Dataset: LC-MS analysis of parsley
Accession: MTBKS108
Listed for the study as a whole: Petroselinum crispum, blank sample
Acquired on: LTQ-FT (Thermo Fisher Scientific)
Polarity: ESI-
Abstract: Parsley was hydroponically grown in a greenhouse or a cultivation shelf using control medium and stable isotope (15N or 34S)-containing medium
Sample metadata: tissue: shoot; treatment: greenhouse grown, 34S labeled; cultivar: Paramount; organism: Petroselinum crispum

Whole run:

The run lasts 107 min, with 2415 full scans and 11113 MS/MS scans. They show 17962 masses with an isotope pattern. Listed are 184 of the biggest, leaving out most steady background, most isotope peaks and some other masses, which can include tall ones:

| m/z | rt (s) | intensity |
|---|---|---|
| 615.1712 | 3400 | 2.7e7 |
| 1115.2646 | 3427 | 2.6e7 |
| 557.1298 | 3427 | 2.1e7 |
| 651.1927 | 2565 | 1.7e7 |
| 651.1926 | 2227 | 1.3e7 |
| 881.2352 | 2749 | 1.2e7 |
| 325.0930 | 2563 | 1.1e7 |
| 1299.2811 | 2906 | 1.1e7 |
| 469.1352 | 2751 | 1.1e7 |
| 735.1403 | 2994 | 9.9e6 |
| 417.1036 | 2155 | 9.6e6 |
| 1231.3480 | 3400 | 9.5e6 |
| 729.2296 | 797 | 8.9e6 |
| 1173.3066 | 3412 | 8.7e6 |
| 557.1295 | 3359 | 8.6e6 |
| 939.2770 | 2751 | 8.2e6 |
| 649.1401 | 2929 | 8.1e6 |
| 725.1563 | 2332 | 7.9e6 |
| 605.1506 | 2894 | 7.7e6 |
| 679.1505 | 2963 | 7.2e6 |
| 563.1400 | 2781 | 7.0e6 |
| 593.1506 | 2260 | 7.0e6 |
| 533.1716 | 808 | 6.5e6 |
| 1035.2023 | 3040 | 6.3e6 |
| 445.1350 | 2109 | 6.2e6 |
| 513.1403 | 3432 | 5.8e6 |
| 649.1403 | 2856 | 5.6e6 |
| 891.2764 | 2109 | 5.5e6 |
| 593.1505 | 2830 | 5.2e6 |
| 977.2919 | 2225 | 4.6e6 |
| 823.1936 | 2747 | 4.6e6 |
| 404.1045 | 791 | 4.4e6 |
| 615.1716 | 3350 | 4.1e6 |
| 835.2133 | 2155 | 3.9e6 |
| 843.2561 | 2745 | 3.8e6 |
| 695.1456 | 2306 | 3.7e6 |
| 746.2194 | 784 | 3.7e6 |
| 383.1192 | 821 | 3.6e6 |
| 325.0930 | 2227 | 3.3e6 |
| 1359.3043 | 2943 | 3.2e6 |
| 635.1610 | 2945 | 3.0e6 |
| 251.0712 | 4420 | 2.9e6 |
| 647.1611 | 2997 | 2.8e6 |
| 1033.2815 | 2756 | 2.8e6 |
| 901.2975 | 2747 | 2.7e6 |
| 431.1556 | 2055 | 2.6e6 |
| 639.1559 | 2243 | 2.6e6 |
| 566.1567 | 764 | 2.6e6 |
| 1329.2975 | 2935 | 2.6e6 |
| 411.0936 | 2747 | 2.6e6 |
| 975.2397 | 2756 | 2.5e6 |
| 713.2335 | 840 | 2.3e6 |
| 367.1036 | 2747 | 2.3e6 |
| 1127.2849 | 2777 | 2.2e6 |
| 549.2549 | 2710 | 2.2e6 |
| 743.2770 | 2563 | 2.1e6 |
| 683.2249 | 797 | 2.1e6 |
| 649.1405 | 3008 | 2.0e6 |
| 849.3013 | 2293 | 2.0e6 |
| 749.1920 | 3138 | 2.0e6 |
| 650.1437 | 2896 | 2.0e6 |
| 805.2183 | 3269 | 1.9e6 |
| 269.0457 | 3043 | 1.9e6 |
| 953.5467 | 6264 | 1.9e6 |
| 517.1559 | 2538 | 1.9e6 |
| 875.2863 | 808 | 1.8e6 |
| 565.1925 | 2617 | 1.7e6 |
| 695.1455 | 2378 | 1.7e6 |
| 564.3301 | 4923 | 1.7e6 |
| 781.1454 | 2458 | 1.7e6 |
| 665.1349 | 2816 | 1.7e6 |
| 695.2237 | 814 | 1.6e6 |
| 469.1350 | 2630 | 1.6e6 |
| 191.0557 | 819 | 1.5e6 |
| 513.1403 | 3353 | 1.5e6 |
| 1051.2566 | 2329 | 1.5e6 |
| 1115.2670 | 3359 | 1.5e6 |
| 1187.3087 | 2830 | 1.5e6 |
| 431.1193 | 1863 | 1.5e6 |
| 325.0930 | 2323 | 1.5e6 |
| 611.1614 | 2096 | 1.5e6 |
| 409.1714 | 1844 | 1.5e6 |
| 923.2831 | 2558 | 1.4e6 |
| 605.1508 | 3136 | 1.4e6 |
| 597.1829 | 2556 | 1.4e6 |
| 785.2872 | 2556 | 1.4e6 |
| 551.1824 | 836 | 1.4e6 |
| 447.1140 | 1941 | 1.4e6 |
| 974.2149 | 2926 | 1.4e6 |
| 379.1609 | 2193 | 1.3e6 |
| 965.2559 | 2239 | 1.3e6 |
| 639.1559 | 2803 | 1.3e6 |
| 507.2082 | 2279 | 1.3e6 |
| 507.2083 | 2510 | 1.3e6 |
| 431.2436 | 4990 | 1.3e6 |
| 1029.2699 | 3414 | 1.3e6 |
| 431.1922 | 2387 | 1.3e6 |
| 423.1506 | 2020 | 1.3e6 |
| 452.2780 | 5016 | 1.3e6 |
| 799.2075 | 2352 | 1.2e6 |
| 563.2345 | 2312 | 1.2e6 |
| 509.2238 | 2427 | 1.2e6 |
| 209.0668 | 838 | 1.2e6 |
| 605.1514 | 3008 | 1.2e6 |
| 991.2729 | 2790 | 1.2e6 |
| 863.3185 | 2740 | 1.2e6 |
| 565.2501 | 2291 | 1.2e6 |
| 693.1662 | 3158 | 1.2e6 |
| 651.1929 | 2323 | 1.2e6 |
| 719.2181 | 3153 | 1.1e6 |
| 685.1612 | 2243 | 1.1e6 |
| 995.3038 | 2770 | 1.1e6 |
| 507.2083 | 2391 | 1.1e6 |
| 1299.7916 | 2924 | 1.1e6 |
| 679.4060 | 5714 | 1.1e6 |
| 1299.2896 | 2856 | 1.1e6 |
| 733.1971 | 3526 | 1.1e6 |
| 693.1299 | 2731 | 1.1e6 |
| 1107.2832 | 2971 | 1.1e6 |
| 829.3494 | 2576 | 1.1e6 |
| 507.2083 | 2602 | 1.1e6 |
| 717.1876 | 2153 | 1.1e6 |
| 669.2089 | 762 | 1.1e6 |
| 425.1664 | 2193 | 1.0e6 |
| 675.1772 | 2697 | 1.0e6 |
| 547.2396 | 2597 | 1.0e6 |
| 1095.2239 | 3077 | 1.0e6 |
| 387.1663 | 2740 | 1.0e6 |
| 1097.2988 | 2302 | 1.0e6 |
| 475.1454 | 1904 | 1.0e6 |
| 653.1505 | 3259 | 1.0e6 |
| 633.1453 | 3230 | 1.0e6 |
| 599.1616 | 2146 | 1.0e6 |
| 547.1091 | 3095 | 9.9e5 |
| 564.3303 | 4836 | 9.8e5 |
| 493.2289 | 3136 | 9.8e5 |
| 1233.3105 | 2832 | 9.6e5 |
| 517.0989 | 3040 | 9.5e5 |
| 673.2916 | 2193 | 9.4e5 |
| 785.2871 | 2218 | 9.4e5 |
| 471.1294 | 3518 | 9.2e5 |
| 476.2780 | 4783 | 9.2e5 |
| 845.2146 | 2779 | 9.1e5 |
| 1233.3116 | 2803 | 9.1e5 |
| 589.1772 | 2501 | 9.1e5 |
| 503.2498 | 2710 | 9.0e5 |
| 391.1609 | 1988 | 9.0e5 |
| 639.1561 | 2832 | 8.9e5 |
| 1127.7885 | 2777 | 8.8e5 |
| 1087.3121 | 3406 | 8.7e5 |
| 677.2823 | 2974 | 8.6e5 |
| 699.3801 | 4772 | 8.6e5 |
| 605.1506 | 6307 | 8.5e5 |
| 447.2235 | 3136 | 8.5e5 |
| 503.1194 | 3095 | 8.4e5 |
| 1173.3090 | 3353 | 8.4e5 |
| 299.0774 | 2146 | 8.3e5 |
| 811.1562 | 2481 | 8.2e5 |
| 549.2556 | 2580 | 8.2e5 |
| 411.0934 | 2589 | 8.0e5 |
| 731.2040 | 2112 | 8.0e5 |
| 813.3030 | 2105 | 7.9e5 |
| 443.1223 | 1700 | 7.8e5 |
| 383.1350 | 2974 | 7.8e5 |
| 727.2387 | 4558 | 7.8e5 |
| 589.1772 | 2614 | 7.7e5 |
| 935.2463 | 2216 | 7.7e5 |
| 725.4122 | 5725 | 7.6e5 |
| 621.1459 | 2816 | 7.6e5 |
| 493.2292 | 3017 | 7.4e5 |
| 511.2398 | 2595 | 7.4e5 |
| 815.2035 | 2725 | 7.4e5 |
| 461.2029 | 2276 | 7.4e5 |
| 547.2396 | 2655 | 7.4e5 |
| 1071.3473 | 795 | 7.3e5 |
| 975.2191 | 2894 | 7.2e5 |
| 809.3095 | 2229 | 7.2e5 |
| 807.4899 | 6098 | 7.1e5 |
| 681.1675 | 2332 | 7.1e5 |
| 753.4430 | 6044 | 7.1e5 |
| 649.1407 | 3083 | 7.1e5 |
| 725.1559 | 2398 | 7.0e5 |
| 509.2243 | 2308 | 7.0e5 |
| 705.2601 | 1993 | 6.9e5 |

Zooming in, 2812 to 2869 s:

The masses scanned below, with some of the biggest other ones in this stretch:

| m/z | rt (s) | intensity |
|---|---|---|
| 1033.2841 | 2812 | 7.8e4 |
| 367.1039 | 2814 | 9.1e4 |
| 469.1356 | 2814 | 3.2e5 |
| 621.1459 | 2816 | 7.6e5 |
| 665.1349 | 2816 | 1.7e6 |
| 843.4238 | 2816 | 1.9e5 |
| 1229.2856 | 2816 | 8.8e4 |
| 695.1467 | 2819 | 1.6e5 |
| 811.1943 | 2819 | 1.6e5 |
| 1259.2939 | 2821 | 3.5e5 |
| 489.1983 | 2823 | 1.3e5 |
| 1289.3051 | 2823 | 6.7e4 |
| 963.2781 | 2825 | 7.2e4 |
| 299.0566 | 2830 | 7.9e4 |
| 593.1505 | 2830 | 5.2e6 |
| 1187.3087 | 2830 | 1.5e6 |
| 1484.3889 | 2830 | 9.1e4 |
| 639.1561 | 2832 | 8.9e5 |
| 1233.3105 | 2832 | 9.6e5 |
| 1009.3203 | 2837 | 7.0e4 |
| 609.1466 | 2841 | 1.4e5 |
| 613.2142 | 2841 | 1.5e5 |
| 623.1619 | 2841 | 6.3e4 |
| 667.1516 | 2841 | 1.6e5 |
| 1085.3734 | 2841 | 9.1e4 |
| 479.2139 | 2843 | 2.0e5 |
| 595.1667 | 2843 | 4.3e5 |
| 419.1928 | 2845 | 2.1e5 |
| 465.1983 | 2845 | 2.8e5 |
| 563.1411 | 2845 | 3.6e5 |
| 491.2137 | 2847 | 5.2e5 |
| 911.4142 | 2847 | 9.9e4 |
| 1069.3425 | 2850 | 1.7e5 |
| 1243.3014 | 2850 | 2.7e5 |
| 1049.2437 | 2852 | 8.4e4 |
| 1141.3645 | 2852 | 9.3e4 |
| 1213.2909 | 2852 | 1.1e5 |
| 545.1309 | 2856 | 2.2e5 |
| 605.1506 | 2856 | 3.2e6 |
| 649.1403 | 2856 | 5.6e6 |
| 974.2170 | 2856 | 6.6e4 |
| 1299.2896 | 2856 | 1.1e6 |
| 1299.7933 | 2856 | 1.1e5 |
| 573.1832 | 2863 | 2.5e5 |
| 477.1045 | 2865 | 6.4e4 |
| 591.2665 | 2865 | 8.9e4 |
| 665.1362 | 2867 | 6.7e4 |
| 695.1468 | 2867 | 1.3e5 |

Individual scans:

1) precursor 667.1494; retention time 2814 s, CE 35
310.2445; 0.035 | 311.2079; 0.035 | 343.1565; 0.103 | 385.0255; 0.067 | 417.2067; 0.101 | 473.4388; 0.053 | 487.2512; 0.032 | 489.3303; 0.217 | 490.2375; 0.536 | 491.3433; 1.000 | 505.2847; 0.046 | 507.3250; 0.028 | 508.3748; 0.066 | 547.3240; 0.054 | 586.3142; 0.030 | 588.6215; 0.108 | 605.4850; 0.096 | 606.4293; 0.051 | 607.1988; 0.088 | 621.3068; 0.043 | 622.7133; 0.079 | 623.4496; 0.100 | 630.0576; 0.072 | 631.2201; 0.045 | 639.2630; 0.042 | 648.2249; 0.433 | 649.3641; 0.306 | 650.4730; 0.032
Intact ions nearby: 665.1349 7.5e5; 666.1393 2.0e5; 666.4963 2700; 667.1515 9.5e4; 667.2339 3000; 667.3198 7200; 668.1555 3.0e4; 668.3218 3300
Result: Tentative composition C29H31O18-. This ion alone may not settle the call. Much of the strong signal is not assigned to this ion.

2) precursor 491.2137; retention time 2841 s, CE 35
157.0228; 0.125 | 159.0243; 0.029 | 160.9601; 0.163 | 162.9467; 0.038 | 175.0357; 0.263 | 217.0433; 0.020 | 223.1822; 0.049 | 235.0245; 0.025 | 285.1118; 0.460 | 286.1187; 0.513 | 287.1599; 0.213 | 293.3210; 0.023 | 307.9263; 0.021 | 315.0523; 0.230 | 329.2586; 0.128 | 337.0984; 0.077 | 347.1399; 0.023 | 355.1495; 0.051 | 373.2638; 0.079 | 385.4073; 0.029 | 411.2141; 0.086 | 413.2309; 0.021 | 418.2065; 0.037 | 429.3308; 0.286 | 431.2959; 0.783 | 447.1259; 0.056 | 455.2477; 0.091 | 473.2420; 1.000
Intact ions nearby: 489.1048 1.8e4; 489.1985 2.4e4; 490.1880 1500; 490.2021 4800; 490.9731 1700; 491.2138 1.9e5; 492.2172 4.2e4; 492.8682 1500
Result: Tentative composition C22H35O12-. This scan alone may not settle the call. Much of the strong signal is not assigned to this ion.

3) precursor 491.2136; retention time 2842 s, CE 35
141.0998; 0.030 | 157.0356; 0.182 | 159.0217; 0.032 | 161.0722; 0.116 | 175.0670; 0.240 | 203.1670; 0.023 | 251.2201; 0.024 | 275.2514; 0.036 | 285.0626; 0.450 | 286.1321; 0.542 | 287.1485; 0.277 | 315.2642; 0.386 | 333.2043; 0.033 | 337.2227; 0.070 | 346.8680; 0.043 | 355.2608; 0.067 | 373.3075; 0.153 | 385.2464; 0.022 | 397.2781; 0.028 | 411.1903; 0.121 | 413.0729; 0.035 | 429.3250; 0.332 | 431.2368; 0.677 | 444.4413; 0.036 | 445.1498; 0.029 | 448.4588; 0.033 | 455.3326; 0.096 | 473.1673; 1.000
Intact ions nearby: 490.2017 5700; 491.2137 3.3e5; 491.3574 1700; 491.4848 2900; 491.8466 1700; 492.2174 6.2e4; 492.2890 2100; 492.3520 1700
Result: Tentative composition C22H35O12-. This scan alone may not settle the call. Much of the strong signal is not assigned to this ion.

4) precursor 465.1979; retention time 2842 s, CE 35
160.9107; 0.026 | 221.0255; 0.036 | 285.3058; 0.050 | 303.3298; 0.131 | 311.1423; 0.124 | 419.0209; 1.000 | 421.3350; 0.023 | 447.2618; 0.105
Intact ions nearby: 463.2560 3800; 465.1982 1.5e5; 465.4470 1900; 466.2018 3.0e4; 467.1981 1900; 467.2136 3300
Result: Tentative composition C20H33O12-. This scan alone may not settle the call. Much of the strong signal is not assigned to this ion.

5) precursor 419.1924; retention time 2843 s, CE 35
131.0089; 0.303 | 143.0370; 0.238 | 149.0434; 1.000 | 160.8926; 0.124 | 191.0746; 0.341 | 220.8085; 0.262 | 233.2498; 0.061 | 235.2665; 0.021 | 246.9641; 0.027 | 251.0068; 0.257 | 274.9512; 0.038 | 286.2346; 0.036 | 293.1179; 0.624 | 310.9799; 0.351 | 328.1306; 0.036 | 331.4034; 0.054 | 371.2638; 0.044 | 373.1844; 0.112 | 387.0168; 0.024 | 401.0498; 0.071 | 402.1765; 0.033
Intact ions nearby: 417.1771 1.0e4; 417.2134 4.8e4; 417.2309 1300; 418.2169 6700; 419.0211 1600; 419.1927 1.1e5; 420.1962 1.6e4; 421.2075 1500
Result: Tentative composition C19H31O10-. This ion alone may not settle the call. Much of the strong signal is not assigned to this ion.

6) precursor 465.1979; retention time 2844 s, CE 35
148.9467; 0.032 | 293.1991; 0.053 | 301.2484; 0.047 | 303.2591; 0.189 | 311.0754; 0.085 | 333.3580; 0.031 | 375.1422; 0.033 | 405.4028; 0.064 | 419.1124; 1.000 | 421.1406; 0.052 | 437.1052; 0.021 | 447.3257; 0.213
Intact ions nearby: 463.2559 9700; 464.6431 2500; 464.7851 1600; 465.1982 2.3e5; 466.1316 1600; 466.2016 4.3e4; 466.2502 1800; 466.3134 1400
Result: Tentative composition C20H33O12-. This scan alone may not settle the call. Much of the strong signal is not assigned to this ion.

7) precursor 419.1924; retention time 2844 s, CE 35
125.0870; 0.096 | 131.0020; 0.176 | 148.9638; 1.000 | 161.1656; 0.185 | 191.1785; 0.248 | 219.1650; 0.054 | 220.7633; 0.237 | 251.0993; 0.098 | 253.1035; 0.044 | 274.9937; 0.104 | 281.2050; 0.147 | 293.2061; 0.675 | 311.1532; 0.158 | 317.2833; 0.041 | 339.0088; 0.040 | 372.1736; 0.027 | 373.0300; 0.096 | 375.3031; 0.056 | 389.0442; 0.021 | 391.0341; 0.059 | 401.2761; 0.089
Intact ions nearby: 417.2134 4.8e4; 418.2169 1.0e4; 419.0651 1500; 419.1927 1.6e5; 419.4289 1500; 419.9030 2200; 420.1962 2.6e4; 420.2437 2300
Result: Tentative composition C19H31O10-. This ion alone may not settle the call. Much of the strong signal is not assigned to this ion.

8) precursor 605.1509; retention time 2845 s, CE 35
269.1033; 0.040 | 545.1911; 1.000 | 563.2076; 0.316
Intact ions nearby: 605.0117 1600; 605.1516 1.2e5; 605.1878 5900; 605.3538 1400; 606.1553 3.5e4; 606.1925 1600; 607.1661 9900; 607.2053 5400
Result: Tentative composition C28H29O15-. This scan alone may not settle the call. Much of the strong signal is not assigned to this ion.

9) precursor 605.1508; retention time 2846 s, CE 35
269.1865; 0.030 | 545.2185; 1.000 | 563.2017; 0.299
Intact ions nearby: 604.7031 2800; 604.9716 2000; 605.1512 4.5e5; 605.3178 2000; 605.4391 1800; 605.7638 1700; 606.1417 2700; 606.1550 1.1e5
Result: Tentative composition C28H29O15-. This scan alone may not settle the call. Much of the strong signal is not assigned to this ion.

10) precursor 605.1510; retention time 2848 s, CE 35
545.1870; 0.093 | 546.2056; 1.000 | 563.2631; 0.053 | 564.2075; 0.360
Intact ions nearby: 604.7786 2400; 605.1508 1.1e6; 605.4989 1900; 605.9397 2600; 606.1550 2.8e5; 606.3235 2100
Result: Tentative composition C28H29O15-. This scan alone may not settle the call. Much of the strong signal is not assigned to this ion.

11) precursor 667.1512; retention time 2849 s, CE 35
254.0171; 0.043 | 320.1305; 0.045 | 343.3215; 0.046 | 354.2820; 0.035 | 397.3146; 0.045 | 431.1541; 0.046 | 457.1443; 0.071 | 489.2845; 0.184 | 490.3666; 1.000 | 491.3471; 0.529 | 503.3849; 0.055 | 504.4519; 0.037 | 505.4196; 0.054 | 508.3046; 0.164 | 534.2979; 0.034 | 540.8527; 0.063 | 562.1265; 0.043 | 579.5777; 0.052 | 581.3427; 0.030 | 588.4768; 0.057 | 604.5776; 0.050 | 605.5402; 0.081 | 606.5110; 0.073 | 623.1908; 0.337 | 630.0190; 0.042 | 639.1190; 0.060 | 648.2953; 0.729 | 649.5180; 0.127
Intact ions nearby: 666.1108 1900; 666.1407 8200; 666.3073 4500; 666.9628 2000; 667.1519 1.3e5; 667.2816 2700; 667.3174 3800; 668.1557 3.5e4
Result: Tentative composition C29H31O18-. Much of the strong signal is not assigned to this ion.

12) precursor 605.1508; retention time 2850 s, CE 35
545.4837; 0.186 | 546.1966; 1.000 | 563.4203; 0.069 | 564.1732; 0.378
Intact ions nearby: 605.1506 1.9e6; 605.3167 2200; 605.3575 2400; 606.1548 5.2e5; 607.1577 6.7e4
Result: Tentative composition C28H29O15-. Much of the strong signal is not assigned to this ion.

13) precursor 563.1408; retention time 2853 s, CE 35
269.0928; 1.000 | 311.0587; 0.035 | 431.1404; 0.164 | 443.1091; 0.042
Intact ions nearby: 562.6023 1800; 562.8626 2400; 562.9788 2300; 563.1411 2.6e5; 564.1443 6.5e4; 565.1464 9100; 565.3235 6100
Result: Composition C26H27O14-; not identified further. This scan alone may not settle the call. Much of the strong signal is not assigned to this ion.

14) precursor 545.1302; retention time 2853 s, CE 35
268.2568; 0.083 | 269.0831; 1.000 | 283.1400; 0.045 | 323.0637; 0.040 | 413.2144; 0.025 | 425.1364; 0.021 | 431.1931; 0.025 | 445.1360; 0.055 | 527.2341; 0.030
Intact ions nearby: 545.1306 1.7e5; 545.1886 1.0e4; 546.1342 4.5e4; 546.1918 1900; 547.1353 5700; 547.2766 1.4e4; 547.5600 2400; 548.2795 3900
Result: Tentative composition C26H25O13-. This ion alone may not settle the call.

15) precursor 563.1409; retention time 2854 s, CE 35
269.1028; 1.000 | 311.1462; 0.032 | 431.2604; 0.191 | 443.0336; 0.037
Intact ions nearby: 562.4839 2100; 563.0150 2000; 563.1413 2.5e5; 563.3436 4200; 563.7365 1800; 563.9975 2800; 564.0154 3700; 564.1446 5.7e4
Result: Tentative composition C26H27O14-. This scan alone may not settle the call.

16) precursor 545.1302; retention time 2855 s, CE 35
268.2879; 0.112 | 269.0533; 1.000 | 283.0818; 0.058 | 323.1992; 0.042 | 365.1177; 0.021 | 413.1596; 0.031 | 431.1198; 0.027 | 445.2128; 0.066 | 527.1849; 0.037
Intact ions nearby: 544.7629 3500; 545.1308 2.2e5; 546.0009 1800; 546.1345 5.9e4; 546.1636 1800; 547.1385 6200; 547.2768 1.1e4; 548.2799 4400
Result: Tentative composition C26H25O13-. This ion alone may not settle the call.

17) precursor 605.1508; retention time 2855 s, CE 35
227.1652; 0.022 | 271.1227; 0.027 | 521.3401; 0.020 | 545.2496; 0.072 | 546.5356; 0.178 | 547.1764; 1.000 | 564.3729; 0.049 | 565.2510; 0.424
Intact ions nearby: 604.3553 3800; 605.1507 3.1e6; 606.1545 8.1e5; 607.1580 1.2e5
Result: Tentative composition C28H29O15-. This scan alone may not settle the call. Much of the strong signal is not assigned to this ion.

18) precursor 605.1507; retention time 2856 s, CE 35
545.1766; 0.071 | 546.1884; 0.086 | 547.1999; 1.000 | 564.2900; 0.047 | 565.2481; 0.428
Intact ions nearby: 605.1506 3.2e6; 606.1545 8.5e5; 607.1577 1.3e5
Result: Tentative composition C28H29O15-. Much of the strong signal is not assigned to this ion.

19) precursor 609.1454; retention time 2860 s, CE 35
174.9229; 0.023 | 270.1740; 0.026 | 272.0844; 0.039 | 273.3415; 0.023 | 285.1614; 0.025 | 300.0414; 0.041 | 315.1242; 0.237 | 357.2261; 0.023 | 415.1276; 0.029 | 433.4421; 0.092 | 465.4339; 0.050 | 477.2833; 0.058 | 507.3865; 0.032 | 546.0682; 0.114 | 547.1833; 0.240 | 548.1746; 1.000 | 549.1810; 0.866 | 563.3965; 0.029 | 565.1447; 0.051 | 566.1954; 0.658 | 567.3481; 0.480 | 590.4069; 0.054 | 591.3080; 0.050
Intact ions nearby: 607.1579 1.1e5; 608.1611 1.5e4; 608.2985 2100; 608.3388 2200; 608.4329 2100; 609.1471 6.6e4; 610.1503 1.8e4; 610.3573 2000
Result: Composition C27H29O16-; not identified further. This scan alone may not settle the call. Much of the strong signal is not assigned to this ion.

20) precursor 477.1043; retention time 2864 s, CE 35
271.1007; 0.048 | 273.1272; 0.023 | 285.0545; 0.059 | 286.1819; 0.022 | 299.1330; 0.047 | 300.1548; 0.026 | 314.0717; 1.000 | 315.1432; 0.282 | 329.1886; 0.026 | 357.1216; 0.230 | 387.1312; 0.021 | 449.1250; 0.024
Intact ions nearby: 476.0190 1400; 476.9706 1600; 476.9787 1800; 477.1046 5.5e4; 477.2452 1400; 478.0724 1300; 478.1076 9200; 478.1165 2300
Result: Tentative composition C22H21O12-. This ion alone may not settle the call. Much of the strong signal is not assigned to this ion.

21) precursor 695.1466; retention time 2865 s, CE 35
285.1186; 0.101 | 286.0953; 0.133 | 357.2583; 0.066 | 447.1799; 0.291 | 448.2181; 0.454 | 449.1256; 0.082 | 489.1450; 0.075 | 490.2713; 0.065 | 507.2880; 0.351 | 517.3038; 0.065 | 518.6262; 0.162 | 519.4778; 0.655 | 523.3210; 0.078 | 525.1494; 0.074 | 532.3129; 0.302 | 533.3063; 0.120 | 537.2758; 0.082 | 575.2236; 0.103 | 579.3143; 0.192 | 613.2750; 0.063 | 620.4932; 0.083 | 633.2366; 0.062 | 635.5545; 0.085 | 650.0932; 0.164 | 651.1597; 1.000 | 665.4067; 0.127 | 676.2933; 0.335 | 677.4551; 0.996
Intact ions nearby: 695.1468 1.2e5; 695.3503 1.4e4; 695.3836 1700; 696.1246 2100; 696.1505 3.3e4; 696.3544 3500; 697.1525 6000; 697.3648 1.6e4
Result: Peaks explained: 651.1597 C29H31O17-, 449.1256 C25H21O8-, 285.1186 C10H21O9-. Tentative composition C30H31O19-. Much of the strong signal is not assigned to this ion.

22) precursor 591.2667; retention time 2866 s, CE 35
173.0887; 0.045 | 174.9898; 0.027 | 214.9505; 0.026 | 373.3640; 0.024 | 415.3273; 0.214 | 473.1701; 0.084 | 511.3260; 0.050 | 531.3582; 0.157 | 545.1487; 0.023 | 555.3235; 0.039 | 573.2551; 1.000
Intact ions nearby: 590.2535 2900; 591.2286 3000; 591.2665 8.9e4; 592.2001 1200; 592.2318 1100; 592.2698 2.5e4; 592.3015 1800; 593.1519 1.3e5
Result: Mass differences fit H2O to 573.2551. Tentative formulas, best first: C22H48N4O8PS2-, score 0.11. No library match.

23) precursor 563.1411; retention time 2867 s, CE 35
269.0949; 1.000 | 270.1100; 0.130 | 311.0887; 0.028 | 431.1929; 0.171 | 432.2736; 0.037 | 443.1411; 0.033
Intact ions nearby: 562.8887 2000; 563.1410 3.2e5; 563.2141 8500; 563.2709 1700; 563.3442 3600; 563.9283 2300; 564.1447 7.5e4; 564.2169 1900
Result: Tentative composition C26H27O14-. This ion alone may not settle the call.

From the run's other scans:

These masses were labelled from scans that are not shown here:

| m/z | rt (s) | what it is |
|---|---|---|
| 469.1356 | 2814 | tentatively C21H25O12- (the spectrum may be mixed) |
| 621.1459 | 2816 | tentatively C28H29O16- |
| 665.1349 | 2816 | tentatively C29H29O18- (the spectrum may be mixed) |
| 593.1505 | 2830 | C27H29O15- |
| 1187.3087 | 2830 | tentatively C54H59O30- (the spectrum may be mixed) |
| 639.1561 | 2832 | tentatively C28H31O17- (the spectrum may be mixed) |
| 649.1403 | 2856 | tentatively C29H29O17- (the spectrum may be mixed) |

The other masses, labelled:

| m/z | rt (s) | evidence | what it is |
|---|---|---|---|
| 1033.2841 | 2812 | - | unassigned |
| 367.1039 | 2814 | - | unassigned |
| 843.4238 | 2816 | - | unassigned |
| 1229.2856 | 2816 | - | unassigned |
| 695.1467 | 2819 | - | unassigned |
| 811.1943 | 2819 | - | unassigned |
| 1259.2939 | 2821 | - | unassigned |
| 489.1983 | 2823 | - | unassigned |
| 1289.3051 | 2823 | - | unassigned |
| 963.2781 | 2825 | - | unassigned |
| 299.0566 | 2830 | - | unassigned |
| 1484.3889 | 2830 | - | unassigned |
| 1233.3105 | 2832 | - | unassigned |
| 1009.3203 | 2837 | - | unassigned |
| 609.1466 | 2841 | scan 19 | probably C27H29O16- (the spectrum may be mixed) |
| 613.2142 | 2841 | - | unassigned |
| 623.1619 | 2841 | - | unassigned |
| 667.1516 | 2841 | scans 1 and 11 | tentatively C29H31O18- (the spectrum may be mixed) |
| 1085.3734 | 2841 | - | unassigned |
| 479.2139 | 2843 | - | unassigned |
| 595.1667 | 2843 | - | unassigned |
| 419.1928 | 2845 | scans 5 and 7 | tentatively C19H31O10- (the spectrum may be mixed) |
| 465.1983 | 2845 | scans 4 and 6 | tentatively C20H33O12- (the spectrum may be mixed) |
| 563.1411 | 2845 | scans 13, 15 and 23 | probably C26H27O14- (the spectrum may be mixed) |
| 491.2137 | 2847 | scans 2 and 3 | tentatively C22H35O12- (the spectrum may be mixed) |
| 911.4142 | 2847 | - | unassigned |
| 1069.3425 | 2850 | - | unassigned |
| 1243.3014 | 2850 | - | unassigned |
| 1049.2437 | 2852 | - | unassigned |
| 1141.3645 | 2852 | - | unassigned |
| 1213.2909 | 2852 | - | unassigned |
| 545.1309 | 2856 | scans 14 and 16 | tentatively C26H25O13- |
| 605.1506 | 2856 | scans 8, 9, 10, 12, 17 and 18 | tentatively C28H29O15- (the spectrum may be mixed) |
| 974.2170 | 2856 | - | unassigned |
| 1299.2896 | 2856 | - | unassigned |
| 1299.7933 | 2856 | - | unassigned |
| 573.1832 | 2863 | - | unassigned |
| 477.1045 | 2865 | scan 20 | tentatively C22H21O12- (the spectrum may be mixed) |
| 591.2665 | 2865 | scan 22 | unassigned |
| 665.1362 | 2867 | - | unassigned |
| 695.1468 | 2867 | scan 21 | tentatively C30H31O19- (the spectrum may be mixed) |